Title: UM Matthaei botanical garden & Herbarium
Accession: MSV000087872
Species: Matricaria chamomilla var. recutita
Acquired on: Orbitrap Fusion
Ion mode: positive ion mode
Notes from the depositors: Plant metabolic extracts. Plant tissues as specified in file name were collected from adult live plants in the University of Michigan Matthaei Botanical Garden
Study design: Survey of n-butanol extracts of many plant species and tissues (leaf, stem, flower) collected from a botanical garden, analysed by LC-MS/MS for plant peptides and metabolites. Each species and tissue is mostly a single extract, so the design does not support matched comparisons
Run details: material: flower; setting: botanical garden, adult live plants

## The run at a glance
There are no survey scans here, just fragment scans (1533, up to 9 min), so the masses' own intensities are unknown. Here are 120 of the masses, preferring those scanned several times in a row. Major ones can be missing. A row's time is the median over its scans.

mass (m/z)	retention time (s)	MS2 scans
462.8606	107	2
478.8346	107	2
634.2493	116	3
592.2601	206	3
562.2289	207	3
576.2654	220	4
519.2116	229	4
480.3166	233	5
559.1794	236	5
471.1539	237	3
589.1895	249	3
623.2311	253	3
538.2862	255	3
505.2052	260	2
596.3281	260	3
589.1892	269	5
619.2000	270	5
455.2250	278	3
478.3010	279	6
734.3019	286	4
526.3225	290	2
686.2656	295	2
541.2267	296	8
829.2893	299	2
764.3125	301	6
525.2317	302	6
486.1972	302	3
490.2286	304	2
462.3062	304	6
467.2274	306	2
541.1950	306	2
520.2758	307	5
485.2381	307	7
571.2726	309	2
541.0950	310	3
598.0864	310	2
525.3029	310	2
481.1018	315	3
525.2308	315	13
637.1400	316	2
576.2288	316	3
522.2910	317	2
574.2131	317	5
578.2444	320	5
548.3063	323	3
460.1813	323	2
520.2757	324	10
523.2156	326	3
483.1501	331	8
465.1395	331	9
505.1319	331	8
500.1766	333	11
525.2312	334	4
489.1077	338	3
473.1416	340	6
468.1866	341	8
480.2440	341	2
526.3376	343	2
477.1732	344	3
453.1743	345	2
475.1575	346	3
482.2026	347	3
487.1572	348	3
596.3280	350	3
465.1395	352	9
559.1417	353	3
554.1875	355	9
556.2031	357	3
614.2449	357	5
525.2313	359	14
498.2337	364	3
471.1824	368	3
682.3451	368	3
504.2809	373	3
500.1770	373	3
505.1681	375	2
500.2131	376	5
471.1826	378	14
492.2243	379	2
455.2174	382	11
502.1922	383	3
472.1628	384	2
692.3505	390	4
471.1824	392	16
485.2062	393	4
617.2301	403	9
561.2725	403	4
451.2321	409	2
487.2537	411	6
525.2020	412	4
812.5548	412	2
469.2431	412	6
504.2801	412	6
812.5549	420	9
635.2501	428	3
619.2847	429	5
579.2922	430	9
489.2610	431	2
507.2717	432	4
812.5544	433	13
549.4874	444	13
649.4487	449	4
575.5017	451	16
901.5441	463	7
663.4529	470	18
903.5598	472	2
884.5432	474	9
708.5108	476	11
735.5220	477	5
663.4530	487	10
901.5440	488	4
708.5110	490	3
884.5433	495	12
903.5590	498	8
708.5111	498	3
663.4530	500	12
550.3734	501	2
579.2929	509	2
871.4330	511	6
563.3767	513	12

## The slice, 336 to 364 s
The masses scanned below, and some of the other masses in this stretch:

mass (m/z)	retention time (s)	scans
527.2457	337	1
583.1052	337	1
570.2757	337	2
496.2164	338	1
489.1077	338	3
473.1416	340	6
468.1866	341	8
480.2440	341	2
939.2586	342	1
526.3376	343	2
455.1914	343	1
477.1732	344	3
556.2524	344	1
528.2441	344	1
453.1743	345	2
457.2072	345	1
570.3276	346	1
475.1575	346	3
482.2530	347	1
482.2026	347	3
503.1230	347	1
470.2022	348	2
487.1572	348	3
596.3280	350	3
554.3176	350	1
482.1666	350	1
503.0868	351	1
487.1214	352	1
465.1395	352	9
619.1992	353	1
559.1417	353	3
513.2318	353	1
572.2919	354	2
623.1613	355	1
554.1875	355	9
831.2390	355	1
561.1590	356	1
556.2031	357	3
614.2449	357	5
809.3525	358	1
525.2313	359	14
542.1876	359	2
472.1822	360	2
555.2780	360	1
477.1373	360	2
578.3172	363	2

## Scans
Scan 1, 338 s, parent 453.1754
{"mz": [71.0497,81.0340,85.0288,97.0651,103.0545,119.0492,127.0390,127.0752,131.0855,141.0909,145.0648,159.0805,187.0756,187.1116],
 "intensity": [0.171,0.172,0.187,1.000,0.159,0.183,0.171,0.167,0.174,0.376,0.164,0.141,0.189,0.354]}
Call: Ion formula C22H29O10+; adduct and structure open. (p = 1.00).
Peak assignments: 187.1116 = C13H15O+; 187.0756 = C12H11O2+; 159.0805 = C11H11O+; 145.0648 = C10H9O+; 141.0909 = C8H13O2+; 131.0855 = C10H11+; 127.0752 = C7H11O2+; 127.0390 = C6H7O3+; 119.0492 = C8H7O+; 103.0545 = C8H7+; 97.0651 = C6H9O+; 85.0288 = C4H5O2+; 81.0340 = C5H5O+; 71.0497 = C4H7O+

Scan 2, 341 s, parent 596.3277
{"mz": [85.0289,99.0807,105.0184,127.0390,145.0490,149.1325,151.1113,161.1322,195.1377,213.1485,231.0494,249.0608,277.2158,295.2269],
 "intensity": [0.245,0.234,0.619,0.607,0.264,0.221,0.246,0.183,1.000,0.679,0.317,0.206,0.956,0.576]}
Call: Likely formula C27H46O13 ([M+NH4]+, ion C27H50NO13+). (p = 0.94).
Peak assignments: 295.2269 = C18H31O3+; 277.2158 = C18H29O2+; 249.0608 = C9H13O8+; 231.0494 = C9H11O7+; 213.1485 = C12H21O3+; 195.1377 = C12H19O2+; 161.1322 = C12H17+; 151.1113 = C10H15O+; 149.1325 = C11H17+; 145.0490 = C6H9O4+; 127.0390 = C6H7O3+; 105.0184 = C3H5O4+; 99.0807 = C6H11O+; 85.0289 = C4H5O2+

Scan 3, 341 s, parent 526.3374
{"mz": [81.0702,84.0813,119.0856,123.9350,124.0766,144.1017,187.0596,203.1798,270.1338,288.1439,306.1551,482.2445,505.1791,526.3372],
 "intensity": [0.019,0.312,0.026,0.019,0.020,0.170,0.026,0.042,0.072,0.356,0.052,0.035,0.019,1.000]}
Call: Tentative composition C28H48NO8+. (p = 0.75).
Peak assignments: 526.3372 = precursor; 306.1551 = C13H24NO7+; 288.1439 = C13H22NO6+; 270.1338 = C13H20NO5+; 203.1798 = C15H23+; 187.0596 = C8H11O5+; 144.1017 = C7H14NO2+; 124.0766 = C7H10NO+; 119.0856 = C9H11+; 84.0813 = C5H10N+; 81.0702 = C6H9+

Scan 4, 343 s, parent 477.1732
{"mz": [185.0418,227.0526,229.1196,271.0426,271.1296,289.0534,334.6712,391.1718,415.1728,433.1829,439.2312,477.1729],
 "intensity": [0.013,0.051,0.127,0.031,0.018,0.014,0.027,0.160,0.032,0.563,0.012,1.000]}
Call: Likely formula C22H30O10 ([M+Na]+, ion C22H30NaO10+). (p = 0.96).
Peak assignments: 477.1729 = precursor; 433.1829 = C21H30NaO8+; 415.1728 = C21H28NaO7+; 391.1718 = C19H28NaO7+; 271.0426 = C9H12NaO8+; 229.1196 = C13H18NaO2+; 227.0526 = C8H12NaO6+

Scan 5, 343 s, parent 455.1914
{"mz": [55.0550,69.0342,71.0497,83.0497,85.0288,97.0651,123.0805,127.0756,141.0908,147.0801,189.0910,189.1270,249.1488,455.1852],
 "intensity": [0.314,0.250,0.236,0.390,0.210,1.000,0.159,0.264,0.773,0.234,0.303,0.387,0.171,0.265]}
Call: Comes out with scan 4, and together they fit one molecule, C22H30O10, as [M+Na]+ there and [M+H]+ here. So this ion is probably C22H31O10+.
Peak assignments: 249.1488 = C15H21O3+; 189.1270 = C13H17O+; 189.0910 = C12H13O2+; 147.0801 = C10H11O+; 141.0908 = C8H13O2+; 127.0756 = C7H11O2+; 123.0805 = C8H11O+; 97.0651 = C6H9O+; 85.0288 = C4H5O2+; 83.0497 = C5H7O+; 71.0497 = C4H7O+; 69.0342 = C4H5O+; 55.0550 = C4H7+

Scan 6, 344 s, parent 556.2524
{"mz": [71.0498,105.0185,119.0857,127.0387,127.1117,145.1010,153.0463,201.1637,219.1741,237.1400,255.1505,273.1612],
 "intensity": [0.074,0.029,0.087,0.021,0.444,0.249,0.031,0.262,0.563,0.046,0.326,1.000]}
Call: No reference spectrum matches. Tentative formulas, best first: C23H43NO12P+, score 0.46. Fragments with one fitting formula: 145.1010 C11H13+, 119.0857 C9H11+, 71.0498 C4H7O+.

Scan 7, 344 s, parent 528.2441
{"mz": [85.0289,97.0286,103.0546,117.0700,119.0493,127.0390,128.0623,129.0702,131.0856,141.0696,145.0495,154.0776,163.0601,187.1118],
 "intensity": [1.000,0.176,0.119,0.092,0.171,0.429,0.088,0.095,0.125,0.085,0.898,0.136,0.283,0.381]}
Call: Likely formula C25H34O11 ([M+NH4]+, ion C25H38NO11+). (p = 0.99).
Peak assignments: 187.1118 = C13H15O+; 163.0601 = C6H11O5+; 154.0776 = C12H10+•; 145.0495 = C6H9O4+; 141.0696 = C11H9+; 131.0856 = C10H11+; 129.0702 = C10H9+; 127.0390 = C6H7O3+; 119.0493 = C8H7O+; 117.0700 = C9H9+; 103.0546 = C8H7+; 97.0286 = C5H5O2+; 85.0289 = C4H5O2+

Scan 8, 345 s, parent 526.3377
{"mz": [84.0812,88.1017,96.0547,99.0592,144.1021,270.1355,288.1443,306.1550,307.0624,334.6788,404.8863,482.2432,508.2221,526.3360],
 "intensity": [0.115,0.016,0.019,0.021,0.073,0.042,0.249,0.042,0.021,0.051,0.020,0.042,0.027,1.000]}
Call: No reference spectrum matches. Tentative formulas, best first: C28H48NO8+, score 0.30. Fragments with one fitting formula: 144.1021 C7H14NO2+, 84.0812 C5H10N+.

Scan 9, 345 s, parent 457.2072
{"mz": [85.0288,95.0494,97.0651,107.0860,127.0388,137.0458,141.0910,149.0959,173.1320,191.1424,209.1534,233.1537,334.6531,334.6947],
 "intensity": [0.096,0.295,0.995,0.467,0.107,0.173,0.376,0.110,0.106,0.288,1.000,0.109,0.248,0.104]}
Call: Tentative composition C22H33O10+. (p = 0.63).
Peak assignments: 233.1537 = C15H21O2+; 209.1534 = C13H21O2+; 191.1424 = C13H19O+; 173.1320 = C13H17+; 149.0959 = C10H13O+; 141.0910 = C8H13O2+; 127.0388 = C6H7O3+; 107.0860 = C8H11+; 97.0651 = C6H9O+; 95.0494 = C6H7O+; 85.0288 = C4H5O2+

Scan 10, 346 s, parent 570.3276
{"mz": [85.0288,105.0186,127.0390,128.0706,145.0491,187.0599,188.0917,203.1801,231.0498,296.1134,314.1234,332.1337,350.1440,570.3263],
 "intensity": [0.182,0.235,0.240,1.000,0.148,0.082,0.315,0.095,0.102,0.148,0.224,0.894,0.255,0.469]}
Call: Likely formula C29H47NO10 ([M+H]+, ion C29H48NO10+). This scan alone may not settle the call. (p = 0.80).
Peak assignments: 570.3263 = precursor; 350.1440 = C14H24NO9+; 332.1337 = C14H22NO8+; 314.1234 = C14H20NO7+; 296.1134 = C14H18NO6+; 231.0498 = C9H11O7+; 203.1801 = C15H23+; 188.0917 = C8H14NO4+; 187.0599 = C8H11O5+; 145.0491 = C6H9O4+; 128.0706 = C6H10NO2+; 127.0390 = C6H7O3+; 105.0186 = C3H5O4+; 85.0288 = C4H5O2+

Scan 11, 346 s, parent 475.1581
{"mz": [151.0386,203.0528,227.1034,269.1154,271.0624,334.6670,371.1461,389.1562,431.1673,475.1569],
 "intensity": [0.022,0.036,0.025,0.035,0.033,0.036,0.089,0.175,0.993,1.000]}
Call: Likely formula C22H28O10 ([M+Na]+, ion C22H28NaO10+). (p = 0.95).
Peak assignments: 475.1569 = precursor; 431.1673 = C21H28NaO8+; 389.1562 = C19H26NaO7+; 371.1461 = C19H24NaO6+

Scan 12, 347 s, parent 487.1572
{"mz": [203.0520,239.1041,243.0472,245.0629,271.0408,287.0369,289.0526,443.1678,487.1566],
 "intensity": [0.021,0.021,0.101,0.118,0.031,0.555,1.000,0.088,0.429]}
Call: Likely formula C23H28O10 ([M+Na]+, ion C23H28NaO10+). (p = 0.98). Likely class: Fatty Acyls.
Peak assignments: 487.1566 = precursor; 443.1678 = C22H28NaO8+; 289.0526 = C9H14NaO9+; 287.0369 = C9H12NaO9+; 245.0629 = C8H14NaO7+; 243.0472 = C8H12NaO7+

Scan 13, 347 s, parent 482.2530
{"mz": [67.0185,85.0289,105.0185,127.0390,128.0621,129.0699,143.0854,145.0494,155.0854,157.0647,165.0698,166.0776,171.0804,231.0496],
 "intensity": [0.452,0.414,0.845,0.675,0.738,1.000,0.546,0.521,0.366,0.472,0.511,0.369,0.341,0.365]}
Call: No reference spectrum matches. Tentative formulas, best first: C28H36NO6+, score 0.80. The first would be C28H35NO6 as [M+H]+. If C28H36NO6+: fragment formulas: 171.0804 C12H11O+, 165.0698 C13H9+, 157.0647 C11H9O+, 155.0854 C12H11+, 145.0494 C6H9O4+, 143.0854 C11H11+, 129.0699 C10H9+, 127.0390 C6H7O3+, 105.0185 C3H5O4+, 85.0289 C4H5O2+, 67.0185 C4H3O+.

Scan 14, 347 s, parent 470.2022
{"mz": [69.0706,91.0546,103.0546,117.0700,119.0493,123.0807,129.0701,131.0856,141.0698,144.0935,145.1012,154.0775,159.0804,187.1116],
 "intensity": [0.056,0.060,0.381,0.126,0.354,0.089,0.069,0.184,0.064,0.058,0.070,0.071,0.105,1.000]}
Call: Appears at about the same time as scan 11, and together they fit one molecule, C22H28O10, as [M+Na]+ there and [M+NH4]+ here. So this ion is probably C22H32NO10+.
Peak assignments: 187.1116 = C13H15O+; 159.0804 = C11H11O+; 145.1012 = C11H13+; 141.0698 = C11H9+; 131.0856 = C10H11+; 129.0701 = C10H9+; 123.0807 = C8H11O+; 119.0493 = C8H7O+; 117.0700 = C9H9+; 103.0546 = C8H7+; 91.0546 = C7H7+; 69.0706 = C5H9+

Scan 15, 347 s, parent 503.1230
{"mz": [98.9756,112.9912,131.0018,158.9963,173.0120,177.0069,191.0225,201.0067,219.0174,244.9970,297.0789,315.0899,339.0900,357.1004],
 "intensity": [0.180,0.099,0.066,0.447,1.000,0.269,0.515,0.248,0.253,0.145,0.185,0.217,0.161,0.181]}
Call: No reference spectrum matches. Tentative formulas, best first: C22H23N4O8S+, score 0.08.

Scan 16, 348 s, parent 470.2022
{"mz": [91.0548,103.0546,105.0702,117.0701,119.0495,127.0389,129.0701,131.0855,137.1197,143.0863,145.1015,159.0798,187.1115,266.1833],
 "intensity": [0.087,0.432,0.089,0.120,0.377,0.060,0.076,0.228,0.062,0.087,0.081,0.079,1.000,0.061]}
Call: Comes out with scan 11, and the two masses fit one molecule, C22H28O10, as [M+Na]+ there and [M+NH4]+ here. That would make the ion C22H32NO10+.
Peak assignments: 187.1115 = C13H15O+; 159.0798 = C11H11O+; 145.1015 = C11H13+; 143.0863 = C11H11+; 131.0855 = C10H11+; 129.0701 = C10H9+; 127.0389 = C6H7O3+; 119.0495 = C8H7O+; 117.0701 = C9H9+; 105.0702 = C8H9+; 103.0546 = C8H7+; 91.0548 = C7H7+

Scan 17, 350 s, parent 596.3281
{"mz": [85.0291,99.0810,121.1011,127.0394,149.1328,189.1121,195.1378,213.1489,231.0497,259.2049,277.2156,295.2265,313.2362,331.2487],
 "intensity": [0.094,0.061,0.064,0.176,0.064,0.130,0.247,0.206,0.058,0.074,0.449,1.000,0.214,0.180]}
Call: Likely formula C27H46O13 ([M+NH4]+, ion C27H50NO13+). This scan alone may not settle the call. (p = 0.86).
Peak assignments: 331.2487 = C18H35O5+; 313.2362 = C18H33O4+; 295.2265 = C18H31O3+; 277.2156 = C18H29O2+; 259.2049 = C18H27O+; 231.0497 = C9H11O7+; 213.1489 = C12H21O3+; 195.1378 = C12H19O2+; 189.1121 = C9H17O4+; 149.1328 = C11H17+; 127.0394 = C6H7O3+; 121.1011 = C9H13+; 99.0810 = C6H11O+; 85.0291 = C4H5O2+

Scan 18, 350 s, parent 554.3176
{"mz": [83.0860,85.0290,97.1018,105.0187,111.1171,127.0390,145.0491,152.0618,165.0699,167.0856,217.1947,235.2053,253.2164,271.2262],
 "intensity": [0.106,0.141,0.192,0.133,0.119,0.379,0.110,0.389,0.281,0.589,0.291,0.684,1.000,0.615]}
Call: Likely formula C25H44O12 ([M+NH4]+, ion C25H48NO12+). (p = 0.95).
Peak assignments: 271.2262 = C16H31O3+; 253.2164 = C16H29O2+; 235.2053 = C16H27O+; 217.1947 = C16H25+; 167.0856 = C13H11+; 165.0699 = C13H9+; 152.0618 = C12H8+•; 145.0491 = C6H9O4+; 127.0390 = C6H7O3+; 111.1171 = C8H15+; 105.0187 = C3H5O4+; 97.1018 = C7H13+; 85.0290 = C4H5O2+; 83.0860 = C6H11+

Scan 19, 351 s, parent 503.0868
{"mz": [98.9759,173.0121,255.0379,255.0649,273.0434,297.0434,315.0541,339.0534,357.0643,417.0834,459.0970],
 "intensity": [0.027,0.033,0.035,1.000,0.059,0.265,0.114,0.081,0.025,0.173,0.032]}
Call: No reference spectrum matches. Tentative formulas, best first: C21H19N4O9S+, score 0.11.

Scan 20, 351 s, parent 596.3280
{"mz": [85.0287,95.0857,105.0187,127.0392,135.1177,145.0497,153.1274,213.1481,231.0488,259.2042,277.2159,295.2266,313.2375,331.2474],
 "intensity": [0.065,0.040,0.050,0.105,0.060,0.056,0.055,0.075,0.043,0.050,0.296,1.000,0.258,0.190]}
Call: Tentative composition C27H50NO13+. This scan alone may not settle the call. (p = 0.79).
Peak assignments: 331.2474 = C18H35O5+; 313.2375 = C18H33O4+; 295.2266 = C18H31O3+; 277.2159 = C18H29O2+; 213.1481 = C12H21O3+; 153.1274 = C10H17O+; 145.0497 = C6H9O4+; 135.1177 = C10H15+; 127.0392 = C6H7O3+; 105.0187 = C3H5O4+; 85.0287 = C4H5O2+

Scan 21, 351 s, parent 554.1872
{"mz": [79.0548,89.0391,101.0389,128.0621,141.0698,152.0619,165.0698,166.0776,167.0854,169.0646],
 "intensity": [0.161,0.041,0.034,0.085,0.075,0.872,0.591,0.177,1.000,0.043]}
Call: Likely formula C25H28O13 ([M+NH4]+, ion C25H32NO13+). Another ion of the same compound would help confirm this. (p = 0.88).
Peak assignments: 169.0646 = C12H9O+; 167.0854 = C13H11+; 166.0776 = C13H10+•; 165.0698 = C13H9+; 152.0619 = C12H8+•; 141.0698 = C11H9+; 89.0391 = C7H5+; 79.0548 = C6H7+

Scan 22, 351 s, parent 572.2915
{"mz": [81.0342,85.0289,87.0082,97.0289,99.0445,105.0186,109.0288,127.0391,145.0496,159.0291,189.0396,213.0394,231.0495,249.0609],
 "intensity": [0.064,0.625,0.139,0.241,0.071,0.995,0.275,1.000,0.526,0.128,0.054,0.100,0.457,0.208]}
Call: Tentative composition C24H46NO14+. (p = 0.65).
Peak assignments: 249.0609 = C9H13O8+; 231.0495 = C9H11O7+; 213.0394 = C9H9O6+; 189.0396 = C7H9O6+; 159.0291 = C6H7O5+; 145.0496 = C6H9O4+; 127.0391 = C6H7O3+; 109.0288 = C6H5O2+; 105.0186 = C3H5O4+; 99.0445 = C5H7O2+; 97.0289 = C5H5O2+; 87.0082 = C3H3O3+; 85.0289 = C4H5O2+; 81.0342 = C5H5O+

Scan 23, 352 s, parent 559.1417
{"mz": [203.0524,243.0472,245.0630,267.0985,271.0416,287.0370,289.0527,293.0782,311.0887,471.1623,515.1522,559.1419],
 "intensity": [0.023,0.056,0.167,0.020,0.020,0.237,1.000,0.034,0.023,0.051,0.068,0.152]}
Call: Appears at about the same time as scan 21, and together they fit one molecule, C25H28O13, as [M+NH4]+ there and [M+Na]+ here. So this ion is probably C25H28NaO13+.
Peak assignments: 559.1419 = precursor; 515.1522 = C24H28NaO11+; 471.1623 = C23H28NaO9+; 289.0527 = C9H14NaO9+; 287.0370 = C9H12NaO9+; 245.0630 = C8H14NaO7+; 243.0472 = C8H12NaO7+

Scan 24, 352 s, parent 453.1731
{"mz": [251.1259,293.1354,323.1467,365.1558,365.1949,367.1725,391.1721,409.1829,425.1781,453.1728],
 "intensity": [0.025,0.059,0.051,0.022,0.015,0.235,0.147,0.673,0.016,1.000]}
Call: Comes out with scan 11, and together they fit one molecule, C22H28O10, as [M+Na]+ there and [M+H]+ here. From this scan alone: Likely formula C20H30O10 ([M+Na]+, ion C20H30NaO10+). This scan alone may not settle the call. (p = 0.89).
Ranked candidates for C20H30O10 [M+Na]+: C=CC1C(OC2OC(CO)C(O)C(O)C2O)OC=C2C(=O)OC(OCCCC)CC21 19%; C=CC1C(OC2OC(CO)C(O)C(O)C2O)OC=C(C(=O)OCCCC)C1CC=O 8%; other 73%
Peak assignments: 453.1728 = precursor; 409.1829 = C19H30NaO8+; 391.1721 = C19H28NaO7+; 367.1725 = C17H28NaO7+; 323.1467 = C15H24NaO6+; 293.1354 = C14H22NaO5+

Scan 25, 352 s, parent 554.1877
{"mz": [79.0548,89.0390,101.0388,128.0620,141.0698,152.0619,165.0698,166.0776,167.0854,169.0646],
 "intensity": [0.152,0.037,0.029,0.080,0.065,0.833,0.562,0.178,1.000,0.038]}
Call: Likely formula C25H28O13 ([M+NH4]+, ion C25H32NO13+). Another ion of the same compound would help confirm this. (p = 0.88).
Peak assignments: 167.0854 = C13H11+; 166.0776 = C13H10+•; 165.0698 = C13H9+; 152.0619 = C12H8+•; 141.0698 = C11H9+; 79.0548 = C6H7+

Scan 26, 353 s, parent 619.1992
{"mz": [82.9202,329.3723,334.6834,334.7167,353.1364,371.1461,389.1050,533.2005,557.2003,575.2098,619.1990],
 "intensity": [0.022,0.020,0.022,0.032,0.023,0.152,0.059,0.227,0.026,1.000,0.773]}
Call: Tentative composition C28H36NaO14+. (p = 0.59).
Peak assignments: 619.1990 = precursor; 575.2098 = C27H36NaO12+; 533.2005 = C25H34NaO11+; 389.1050 = C14H22NaO11+; 371.1461 = C19H24NaO6+

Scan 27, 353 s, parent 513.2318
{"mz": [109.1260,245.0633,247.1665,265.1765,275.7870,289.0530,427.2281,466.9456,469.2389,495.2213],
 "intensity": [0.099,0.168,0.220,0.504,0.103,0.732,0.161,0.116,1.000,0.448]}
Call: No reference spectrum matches. Tentative formulas, best first: C23H38NaO11+, score 0.45. Mass differences fit H2O to 495.2213.

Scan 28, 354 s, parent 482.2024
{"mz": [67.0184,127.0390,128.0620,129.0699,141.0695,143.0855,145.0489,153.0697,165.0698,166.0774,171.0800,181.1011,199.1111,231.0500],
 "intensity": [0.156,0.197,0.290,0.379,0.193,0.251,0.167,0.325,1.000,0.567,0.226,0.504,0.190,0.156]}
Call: Comes out with scan 12, and together they fit one molecule, C23H28O10, as [M+Na]+ there and [M+NH4]+ here. That would make the ion C23H32NO10+.
Peak assignments: 231.0500 = C9H11O7+; 199.1111 = C14H15O+; 181.1011 = C14H13+; 171.0800 = C12H11O+; 166.0774 = C13H10+•; 165.0698 = C13H9+; 153.0697 = C12H9+; 145.0489 = C6H9O4+; 143.0855 = C11H11+; 141.0695 = C11H9+; 129.0699 = C10H9+; 128.0620 = C10H8+•; 127.0390 = C6H7O3+; 67.0184 = C4H3O+

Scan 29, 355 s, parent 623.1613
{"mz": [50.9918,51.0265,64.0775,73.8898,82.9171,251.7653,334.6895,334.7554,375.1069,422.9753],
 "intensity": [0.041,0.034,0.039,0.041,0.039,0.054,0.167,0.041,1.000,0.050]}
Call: Tentative composition C28H31O16+. (p = 0.59).
Peak assignments: 375.1069 = C19H19O8+

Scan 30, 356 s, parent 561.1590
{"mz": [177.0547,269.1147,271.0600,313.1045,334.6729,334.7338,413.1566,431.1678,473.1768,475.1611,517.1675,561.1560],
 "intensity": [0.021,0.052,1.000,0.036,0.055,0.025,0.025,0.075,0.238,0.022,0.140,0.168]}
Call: [M+H]+ of C27H28O13; probably Apimaysin, CC1OC(c2c(O)cc3oc(-c4ccc(O)cc4)cc(=O)c3c2O)C(OC2OC(C)C(O)C(O)C2O)C(O)C1=O or a near isomer. This scan alone may not settle the call. (p = 0.77).
Ranked candidates for C27H28O13 [M+H]+: Apimaysin, CC1OC(c2c(O)cc3oc(-c4ccc(O)cc4)cc(=O)c3c2O)C(OC2OC(C)C(O)C(O)C2O)C(O)C1=O 38%; CC1OC(c2c(O)cc(O)c3c(=O)cc(-c4ccc(O)cc4)oc23)C(OC2OC(C)C(O)C(O)C2O)C(=O)C1O 26%; other 36%
Peak assignments: 561.1560 = precursor; 271.0600 = C15H11O5+

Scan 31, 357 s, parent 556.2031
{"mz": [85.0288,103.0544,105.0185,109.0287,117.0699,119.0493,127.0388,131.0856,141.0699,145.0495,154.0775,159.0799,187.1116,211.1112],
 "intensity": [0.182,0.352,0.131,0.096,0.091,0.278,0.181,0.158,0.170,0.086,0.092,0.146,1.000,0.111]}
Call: Likely formula C25H30O13 ([M+NH4]+, ion C25H34NO13+). (p = 0.98).
Peak assignments: 211.1112 = C15H15O+; 187.1116 = C13H15O+; 159.0799 = C11H11O+; 145.0495 = C6H9O4+; 141.0699 = C11H9+; 131.0856 = C10H11+; 127.0388 = C6H7O3+; 119.0493 = C8H7O+; 117.0699 = C9H9+; 109.0287 = C6H5O2+; 105.0185 = C3H5O4+; 103.0544 = C8H7+; 85.0288 = C4H5O2+

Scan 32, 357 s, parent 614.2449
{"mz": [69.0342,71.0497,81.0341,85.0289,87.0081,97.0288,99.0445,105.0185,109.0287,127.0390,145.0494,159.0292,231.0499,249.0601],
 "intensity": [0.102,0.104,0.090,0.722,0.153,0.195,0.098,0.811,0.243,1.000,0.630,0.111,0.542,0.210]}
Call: Likely formula C28H36O14 ([M+NH4]+, ion C28H40NO14+). (p = 0.89).
Peak assignments: 249.0601 = C9H13O8+; 231.0499 = C9H11O7+; 159.0292 = C6H7O5+; 145.0494 = C6H9O4+; 127.0390 = C6H7O3+; 109.0287 = C6H5O2+; 105.0185 = C3H5O4+; 99.0445 = C5H7O2+; 97.0288 = C5H5O2+; 87.0081 = C3H3O3+; 85.0289 = C4H5O2+; 81.0341 = C5H5O+; 71.0497 = C4H7O+; 69.0342 = C4H5O+

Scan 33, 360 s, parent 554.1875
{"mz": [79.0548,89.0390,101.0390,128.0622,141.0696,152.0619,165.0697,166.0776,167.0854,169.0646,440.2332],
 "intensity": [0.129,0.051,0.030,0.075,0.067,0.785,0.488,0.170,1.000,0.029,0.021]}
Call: Likely formula C25H28O13 ([M+NH4]+, ion C25H32NO13+). Another ion of the same compound would help confirm this. (p = 0.88).
Peak assignments: 167.0854 = C13H11+; 166.0776 = C13H10+•; 165.0697 = C13H9+; 152.0619 = C12H8+•; 141.0696 = C11H9+; 89.0390 = C7H5+; 79.0548 = C6H7+

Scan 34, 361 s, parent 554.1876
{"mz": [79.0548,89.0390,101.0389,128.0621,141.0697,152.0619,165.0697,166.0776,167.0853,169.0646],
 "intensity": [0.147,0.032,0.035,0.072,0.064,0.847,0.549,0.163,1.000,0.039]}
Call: Likely formula C25H28O13 ([M+NH4]+, ion C25H32NO13+). Another ion of the same compound would help confirm this. (p = 0.88).
Peak assignments: 167.0853 = C13H11+; 166.0776 = C13H10+•; 165.0697 = C13H9+; 152.0619 = C12H8+•; 141.0697 = C11H9+; 79.0548 = C6H7+

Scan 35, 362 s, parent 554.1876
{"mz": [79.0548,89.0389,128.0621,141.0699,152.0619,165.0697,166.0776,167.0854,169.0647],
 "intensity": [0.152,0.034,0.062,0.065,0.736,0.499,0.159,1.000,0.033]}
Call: Likely formula C25H28O13 ([M+NH4]+, ion C25H32NO13+). Another ion of the same compound would help confirm this. (p = 0.88).
Peak assignments: 167.0854 = C13H11+; 166.0776 = C13H10+•; 165.0697 = C13H9+; 152.0619 = C12H8+•; 141.0699 = C11H9+; 79.0548 = C6H7+

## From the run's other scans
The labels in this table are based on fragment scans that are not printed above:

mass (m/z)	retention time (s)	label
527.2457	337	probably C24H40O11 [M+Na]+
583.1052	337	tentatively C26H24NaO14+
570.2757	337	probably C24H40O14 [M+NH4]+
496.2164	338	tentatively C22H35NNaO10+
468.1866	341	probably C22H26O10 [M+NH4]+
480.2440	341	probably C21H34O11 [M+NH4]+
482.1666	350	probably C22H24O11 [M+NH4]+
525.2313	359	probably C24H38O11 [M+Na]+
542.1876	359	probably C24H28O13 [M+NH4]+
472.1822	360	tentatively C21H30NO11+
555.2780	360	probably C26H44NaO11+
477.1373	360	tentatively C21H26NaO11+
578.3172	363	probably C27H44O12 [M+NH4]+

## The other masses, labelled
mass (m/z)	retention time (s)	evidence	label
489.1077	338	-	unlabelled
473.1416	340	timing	probably [M+Na]+ of the molecule that gives 468.1866 (C22H26O10)
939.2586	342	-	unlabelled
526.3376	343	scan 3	tentatively C28H48NO8+
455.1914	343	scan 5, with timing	probably [M+H]+ of the molecule that gives 477.1732 (C22H30O10)
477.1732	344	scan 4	probably C22H30O10 [M+Na]+
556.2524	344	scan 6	unlabelled
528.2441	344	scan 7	probably C25H34O11 [M+NH4]+
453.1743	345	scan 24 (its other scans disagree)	probably C20H30O10 [M+Na]+
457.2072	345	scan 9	tentatively C22H33O10+
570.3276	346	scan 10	probably C29H47NO10 [M+H]+
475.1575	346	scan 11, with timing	probably C22H28O10 [M+Na]+, though it may just be [M+2Na-H]+ of the molecule that gives 453.1743 (C20H30O10)
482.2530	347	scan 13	unlabelled
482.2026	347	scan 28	probably C23H28O10 [M+NH4]+
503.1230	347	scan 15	unlabelled
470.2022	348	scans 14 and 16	tentatively C22H32NO10+
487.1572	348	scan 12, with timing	probably [M+Na]+ of the molecule that gives 482.2026 (C23H28O10)
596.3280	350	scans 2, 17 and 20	probably C27H46O13 [M+NH4]+
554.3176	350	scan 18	probably C25H44O12 [M+NH4]+
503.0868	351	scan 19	unlabelled
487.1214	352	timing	probably [M+Na]+ of the molecule that gives 482.1666 (C22H24O11)
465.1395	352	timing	probably [M+H]+ of the molecule that gives 482.1666 (C22H24O11)
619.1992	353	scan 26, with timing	probably [M+Na]+ of the molecule that gives 614.2449 (C28H36O14)
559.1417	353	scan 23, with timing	probably [M+Na]+ of the molecule that gives 554.1875 (C25H28O13)
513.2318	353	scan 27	unlabelled
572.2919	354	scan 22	tentatively C24H46NO14+
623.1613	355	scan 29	tentatively C28H31O16+
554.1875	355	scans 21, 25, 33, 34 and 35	probably C25H28O13 [M+NH4]+
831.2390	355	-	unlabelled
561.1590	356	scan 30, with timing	likely Apimaysin or an isomer, C27H28O13 [M+H]+, though it may just be [M+Na]+ of the molecule that gives 556.2031 (C25H30O13)
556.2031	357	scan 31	probably C25H30O13 [M+NH4]+
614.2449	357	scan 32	probably C28H36O14 [M+NH4]+
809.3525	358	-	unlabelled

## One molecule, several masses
- At 341 s, 2 masses probably come from one molecule, C22H26O10: 468.1866 [M+NH4]+ and 473.1416 [M+Na]+.
- At 344 s, 2 masses probably come from one molecule, C22H30O10: 477.1732 [M+Na]+ and 455.1914 [M+H]+.
- At 347 s, 2 masses probably come from one molecule, C23H28O10: 482.2026 [M+NH4]+ and 487.1572 [M+Na]+.
- At 350 s, 3 masses probably come from one molecule, C22H24O11: 482.1666 [M+NH4]+, 465.1395 [M+H]+ and 487.1214 [M+Na]+.
- At 355 s, 2 masses probably come from one molecule, C25H28O13: 554.1875 [M+NH4]+ and 559.1417 [M+Na]+.
- At 357 s, 2 masses probably come from one molecule, C28H36O14: 614.2449 [M+NH4]+ and 619.1992 [M+Na]+.